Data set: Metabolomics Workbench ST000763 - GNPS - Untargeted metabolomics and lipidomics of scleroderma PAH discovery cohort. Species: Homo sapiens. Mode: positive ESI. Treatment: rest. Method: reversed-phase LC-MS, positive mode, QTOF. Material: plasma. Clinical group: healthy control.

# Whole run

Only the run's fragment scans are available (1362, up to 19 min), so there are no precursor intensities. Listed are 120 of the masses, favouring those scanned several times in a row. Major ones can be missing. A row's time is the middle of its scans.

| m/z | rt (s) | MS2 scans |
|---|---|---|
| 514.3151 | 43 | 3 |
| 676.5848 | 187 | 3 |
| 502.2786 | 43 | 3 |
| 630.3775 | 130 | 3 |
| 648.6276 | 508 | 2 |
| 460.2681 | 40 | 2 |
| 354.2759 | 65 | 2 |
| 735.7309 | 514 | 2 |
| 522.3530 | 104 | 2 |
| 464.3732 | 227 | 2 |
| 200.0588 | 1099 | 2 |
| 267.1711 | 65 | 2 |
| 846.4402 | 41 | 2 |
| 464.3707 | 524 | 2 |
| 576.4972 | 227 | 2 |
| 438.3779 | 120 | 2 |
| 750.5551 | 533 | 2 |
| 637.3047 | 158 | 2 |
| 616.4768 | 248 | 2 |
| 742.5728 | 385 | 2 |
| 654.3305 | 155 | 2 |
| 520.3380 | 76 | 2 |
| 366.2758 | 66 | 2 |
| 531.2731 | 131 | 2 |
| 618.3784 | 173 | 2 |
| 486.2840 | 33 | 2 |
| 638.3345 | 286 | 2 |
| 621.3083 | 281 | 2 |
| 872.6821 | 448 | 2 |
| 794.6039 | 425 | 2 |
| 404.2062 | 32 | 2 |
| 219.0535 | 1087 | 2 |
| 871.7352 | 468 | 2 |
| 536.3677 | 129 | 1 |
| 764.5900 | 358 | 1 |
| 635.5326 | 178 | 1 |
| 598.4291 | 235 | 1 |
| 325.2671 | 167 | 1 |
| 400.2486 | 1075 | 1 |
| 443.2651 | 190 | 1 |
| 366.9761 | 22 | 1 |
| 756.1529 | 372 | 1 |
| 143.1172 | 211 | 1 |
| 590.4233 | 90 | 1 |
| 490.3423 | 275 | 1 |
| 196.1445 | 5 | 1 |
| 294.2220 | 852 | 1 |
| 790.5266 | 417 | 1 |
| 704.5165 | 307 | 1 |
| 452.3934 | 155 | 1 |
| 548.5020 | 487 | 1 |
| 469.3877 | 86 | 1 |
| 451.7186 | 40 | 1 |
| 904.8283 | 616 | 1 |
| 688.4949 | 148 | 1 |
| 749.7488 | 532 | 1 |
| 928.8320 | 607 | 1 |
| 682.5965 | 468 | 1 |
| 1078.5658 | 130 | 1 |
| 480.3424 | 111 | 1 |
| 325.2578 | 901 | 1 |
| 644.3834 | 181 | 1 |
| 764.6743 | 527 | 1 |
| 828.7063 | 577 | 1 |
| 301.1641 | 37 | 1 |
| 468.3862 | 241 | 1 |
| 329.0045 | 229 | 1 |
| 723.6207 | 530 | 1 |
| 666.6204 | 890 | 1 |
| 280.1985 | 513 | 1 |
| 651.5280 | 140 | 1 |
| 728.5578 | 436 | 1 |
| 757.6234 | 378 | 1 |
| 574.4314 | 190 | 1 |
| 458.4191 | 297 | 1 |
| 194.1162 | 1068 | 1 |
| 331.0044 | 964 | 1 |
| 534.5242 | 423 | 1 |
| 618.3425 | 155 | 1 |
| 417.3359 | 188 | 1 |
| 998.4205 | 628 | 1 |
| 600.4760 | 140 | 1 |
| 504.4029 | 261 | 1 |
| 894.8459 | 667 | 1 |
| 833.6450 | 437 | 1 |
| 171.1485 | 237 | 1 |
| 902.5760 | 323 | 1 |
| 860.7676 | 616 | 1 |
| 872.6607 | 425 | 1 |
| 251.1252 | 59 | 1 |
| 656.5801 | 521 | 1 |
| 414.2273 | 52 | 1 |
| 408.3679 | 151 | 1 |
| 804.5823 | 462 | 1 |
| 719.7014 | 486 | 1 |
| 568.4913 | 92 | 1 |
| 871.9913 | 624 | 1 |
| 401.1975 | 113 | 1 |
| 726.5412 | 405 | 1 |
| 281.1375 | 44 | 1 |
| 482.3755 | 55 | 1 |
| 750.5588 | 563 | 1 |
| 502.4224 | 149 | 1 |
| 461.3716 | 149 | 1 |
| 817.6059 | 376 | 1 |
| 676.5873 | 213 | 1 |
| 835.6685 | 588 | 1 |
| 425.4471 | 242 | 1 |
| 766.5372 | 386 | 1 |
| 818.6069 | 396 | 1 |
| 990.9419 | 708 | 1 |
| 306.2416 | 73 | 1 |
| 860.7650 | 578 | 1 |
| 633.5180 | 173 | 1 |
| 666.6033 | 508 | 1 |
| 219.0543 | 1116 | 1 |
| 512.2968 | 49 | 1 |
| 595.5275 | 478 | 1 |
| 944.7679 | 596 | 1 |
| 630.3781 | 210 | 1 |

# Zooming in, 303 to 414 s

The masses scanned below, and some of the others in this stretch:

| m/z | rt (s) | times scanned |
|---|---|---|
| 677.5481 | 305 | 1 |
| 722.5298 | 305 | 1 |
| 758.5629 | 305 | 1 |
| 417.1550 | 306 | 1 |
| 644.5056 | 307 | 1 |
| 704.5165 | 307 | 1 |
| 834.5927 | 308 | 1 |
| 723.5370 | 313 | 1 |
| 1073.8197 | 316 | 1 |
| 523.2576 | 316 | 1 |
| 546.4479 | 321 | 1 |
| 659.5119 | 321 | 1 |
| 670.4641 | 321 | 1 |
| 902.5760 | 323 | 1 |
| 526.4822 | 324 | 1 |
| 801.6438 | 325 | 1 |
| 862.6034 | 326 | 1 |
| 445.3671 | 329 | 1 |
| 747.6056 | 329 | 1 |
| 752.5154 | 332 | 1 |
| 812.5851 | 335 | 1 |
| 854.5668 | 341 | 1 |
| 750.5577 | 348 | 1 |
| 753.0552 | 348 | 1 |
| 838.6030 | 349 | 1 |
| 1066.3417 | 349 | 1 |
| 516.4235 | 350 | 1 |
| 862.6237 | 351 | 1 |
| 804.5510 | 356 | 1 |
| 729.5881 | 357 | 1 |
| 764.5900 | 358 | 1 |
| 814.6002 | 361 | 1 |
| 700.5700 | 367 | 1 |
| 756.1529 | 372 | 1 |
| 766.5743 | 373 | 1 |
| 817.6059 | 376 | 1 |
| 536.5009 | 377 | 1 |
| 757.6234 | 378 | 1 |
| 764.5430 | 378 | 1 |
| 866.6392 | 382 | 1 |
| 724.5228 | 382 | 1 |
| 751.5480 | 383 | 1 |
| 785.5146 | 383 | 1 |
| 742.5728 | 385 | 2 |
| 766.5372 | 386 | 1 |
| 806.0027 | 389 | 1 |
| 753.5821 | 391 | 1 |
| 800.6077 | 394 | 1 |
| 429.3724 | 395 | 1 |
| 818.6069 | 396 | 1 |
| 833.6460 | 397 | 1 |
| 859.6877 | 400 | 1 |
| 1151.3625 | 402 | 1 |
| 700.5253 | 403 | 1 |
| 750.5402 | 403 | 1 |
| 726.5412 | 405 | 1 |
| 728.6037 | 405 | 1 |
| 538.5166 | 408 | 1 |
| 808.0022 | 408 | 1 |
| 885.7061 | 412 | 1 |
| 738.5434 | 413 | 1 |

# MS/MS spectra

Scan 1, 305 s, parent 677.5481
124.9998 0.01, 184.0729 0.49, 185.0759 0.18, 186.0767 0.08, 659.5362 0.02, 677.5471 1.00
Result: Probably SM 32:1;O2, C37H75N2O6P, as [M+H]+. The selected precursor is its M+2 isotope peak.

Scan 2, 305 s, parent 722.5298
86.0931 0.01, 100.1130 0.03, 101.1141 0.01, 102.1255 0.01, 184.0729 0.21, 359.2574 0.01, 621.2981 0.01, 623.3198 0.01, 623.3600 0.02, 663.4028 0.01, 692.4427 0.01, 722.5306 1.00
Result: Ion C38H77NO9P+, likely [M+H]+ of C38H76NO9P; structure open.

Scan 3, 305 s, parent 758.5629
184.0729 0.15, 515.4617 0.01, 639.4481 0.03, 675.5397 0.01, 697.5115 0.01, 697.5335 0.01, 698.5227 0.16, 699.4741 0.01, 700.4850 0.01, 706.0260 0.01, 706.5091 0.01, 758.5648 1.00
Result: [M+H]+ of PC 34:2, C42H80NO8P.

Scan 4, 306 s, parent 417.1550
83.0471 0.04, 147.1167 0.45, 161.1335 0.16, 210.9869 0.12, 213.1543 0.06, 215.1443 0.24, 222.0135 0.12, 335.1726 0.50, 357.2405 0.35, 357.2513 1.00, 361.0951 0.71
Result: Losses from the precursor: C4H8 to 361.0951. By mass alone: 161.1335 C12H17+, 147.1167 C11H15+.

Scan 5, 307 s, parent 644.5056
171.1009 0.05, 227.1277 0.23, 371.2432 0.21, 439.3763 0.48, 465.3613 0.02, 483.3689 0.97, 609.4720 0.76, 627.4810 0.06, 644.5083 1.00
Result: Losses from the precursor: H2O + NH3 to 609.4720. Tentative composition C36H70NO8+.

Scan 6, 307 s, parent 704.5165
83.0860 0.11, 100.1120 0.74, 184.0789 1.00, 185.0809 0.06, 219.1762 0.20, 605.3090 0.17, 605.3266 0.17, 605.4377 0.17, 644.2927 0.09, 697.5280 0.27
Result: By mass alone: 100.1120 C6H14N+, 83.0860 C6H11+.

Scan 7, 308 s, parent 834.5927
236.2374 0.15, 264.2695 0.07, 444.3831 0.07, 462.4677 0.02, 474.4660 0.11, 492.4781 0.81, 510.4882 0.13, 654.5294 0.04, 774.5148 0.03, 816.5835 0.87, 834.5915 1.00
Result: Losses from the precursor: H2O to 816.5835, C12H20O10 to 510.4882. Tentatively the lipid Hex2Cer 32:1;O2 (C44H83NO13, [M+H]+).

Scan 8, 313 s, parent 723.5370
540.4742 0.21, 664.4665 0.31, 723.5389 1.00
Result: Losses from the precursor: C3H9N to 664.4665. Tentatively the lipid SM 34:2;O2 (C39H77N2O6P, [M+Na]+).

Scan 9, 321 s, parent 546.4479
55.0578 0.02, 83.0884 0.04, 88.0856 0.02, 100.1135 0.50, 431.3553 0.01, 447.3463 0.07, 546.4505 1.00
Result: Tentative composition C34H60NO4+. This scan alone may not settle the call.

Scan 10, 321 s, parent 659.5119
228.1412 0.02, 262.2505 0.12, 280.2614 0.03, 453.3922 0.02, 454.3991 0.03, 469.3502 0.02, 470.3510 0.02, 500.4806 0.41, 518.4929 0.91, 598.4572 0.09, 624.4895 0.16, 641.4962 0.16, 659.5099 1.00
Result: Losses from the precursor: C2H8NO4P to 518.4929. Tentatively the lipid PE-Cer 34:2;O2 (C36H71N2O6P, [M+H]+).

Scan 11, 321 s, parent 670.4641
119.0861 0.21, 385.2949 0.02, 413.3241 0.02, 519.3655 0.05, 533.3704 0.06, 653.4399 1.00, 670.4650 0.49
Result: Losses from the precursor: NH3 to 653.4399. Ion C40H64NO7+, likely [M+NH4]+ of C40H60O7; structure open.

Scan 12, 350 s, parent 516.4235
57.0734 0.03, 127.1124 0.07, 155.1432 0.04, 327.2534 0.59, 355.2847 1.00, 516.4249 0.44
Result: Ion C29H58NO6+, likely [M+NH4]+ of C29H54O6; structure open. Class: Glycerolipids.

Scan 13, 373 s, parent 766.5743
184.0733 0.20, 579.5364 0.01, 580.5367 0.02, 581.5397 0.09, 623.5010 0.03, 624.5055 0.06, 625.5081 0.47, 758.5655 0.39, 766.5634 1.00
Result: Ion formula C44H81NO7P+; adduct and structure open. Class: Glycerophospholipids.

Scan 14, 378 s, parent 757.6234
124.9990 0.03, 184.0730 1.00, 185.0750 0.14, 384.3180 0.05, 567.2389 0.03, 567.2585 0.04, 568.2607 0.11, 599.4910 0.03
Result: sphingomyelin; SM 38:2;O2; C43H85N2O6P; [M+H]+. Only the total of carbons and double bonds is known.

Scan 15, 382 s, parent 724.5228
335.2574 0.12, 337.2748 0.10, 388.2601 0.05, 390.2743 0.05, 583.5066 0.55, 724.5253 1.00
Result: Ion formula C41H75NO7P+; adduct and structure open. Class: Glycerophospholipids.

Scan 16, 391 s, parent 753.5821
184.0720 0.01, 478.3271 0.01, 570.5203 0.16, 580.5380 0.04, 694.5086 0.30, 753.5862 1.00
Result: Losses from the precursor: C3H9N to 694.5086. Tentative composition C41H83N2NaO6P+.

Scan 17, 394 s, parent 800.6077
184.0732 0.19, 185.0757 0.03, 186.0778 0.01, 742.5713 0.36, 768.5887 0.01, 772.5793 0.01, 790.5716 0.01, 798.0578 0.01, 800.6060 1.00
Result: Tentative composition C45H85NO8P+. The selected precursor is its M+2 isotope peak.

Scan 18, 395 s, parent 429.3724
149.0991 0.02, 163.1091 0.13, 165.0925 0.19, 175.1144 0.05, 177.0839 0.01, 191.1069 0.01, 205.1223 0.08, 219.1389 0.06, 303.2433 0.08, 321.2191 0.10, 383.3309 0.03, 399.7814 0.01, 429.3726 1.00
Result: Losses from the precursor: C2H6O to 383.3309. Tentative composition C29H49O2+.

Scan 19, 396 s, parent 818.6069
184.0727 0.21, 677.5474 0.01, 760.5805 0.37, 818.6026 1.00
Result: Ion C48H85NO7P+, likely [M+H]+ of C48H84NO7P; structure open.

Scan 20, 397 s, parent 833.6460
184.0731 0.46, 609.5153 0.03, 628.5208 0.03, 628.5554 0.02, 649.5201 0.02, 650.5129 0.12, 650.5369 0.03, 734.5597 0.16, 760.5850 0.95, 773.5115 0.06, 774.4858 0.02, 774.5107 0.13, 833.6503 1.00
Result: Probably SM 44:6;O2, C49H89N2O6P, as [M+H]+.

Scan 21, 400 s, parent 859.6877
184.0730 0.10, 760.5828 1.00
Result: Ion C48H96N2O8P+, likely [M+NH4]+ of C48H92NO8P; structure open. Class: Glycerophospholipids.

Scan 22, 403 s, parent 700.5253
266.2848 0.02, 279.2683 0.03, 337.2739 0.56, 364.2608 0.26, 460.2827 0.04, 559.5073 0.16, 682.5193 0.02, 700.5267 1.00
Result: Losses from the precursor: C2H8NO4P to 559.5073. Tentatively the lipid PE O-34:3 (C39H74NO7P, [M+H]+).

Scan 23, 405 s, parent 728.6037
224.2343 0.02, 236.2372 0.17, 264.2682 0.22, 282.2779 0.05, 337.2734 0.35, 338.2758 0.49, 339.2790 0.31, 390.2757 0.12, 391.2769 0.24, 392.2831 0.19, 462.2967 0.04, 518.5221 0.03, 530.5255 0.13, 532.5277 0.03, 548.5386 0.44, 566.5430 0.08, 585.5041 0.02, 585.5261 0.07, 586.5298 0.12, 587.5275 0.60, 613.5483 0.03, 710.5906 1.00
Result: Ion C42H82NO8+, likely [M+H]+ of C42H81NO8; structure open. Class: Sphingolipids.

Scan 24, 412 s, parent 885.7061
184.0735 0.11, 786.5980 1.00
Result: Probably PC 42:3, C50H94NO8P, as [M+NH4]+.

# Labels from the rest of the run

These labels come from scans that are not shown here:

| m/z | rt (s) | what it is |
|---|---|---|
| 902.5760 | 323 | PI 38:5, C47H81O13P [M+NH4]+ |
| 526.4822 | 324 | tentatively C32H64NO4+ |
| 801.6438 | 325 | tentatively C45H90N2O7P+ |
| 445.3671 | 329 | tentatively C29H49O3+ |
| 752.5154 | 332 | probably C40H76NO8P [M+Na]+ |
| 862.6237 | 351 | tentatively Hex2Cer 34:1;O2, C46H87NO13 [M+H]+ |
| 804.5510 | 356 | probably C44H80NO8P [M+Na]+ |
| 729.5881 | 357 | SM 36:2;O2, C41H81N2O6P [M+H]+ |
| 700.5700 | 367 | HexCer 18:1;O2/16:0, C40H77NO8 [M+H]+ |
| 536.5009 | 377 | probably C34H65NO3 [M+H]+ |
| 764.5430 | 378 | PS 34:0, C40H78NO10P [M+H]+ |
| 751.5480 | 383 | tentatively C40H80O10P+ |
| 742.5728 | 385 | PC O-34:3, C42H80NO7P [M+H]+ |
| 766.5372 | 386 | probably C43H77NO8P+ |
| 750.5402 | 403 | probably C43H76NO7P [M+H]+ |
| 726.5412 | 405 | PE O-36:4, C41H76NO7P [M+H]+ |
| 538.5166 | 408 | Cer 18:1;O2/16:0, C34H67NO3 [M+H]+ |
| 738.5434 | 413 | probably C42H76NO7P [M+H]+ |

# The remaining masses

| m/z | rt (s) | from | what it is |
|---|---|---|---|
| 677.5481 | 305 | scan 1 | perhaps an isotope peak of C37H76N2O6P+ |
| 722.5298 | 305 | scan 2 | probably C38H76NO9P [M+H]+ |
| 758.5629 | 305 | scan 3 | PC 34:2, C42H80NO8P [M+H]+ |
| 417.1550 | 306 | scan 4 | unknown |
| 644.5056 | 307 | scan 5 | tentatively C36H70NO8+ |
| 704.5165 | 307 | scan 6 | unknown |
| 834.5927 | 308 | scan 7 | tentatively Hex2Cer 32:1;O2, C44H83NO13 [M+H]+ |
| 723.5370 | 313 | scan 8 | tentatively SM 34:2;O2, C39H77N2O6P [M+Na]+ |
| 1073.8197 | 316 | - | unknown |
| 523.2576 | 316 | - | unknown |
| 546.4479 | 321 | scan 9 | tentatively C34H60NO4+ |
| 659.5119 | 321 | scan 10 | tentatively PE-Cer 34:2;O2, C36H71N2O6P [M+H]+ |
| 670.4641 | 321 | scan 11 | probably C40H60O7 [M+NH4]+ |
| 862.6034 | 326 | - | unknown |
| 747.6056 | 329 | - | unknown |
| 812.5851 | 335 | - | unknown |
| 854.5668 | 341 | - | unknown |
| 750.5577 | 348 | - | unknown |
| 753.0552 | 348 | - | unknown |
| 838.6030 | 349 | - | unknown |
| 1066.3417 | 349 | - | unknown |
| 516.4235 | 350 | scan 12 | probably C29H54O6 [M+NH4]+ |
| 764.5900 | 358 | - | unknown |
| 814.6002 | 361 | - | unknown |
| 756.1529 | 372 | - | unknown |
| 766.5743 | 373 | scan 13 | C44H81NO7P+ |
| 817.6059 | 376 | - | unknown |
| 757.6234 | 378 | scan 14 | SM 38:2;O2, C43H85N2O6P [M+H]+ |
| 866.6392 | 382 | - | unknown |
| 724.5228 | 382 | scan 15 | C41H75NO7P+ |
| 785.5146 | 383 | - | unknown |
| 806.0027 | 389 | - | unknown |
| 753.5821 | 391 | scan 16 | tentatively C41H83N2NaO6P+ |
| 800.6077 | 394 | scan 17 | perhaps an isotope peak of C45H85NO8P+ |
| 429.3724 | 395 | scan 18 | tentatively C29H49O2+ |
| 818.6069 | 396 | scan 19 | probably C48H84NO7P [M+H]+ |
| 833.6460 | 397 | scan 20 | likely SM 44:6;O2, C49H89N2O6P [M+H]+ |
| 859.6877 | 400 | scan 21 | probably C48H92NO8P [M+NH4]+ |
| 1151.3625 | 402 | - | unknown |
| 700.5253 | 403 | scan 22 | tentatively PE O-34:3, C39H74NO7P [M+H]+ |
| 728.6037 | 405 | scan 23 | probably C42H81NO8 [M+H]+ |
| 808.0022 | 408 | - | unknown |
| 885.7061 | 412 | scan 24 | likely PC 42:3, C50H94NO8P [M+NH4]+ |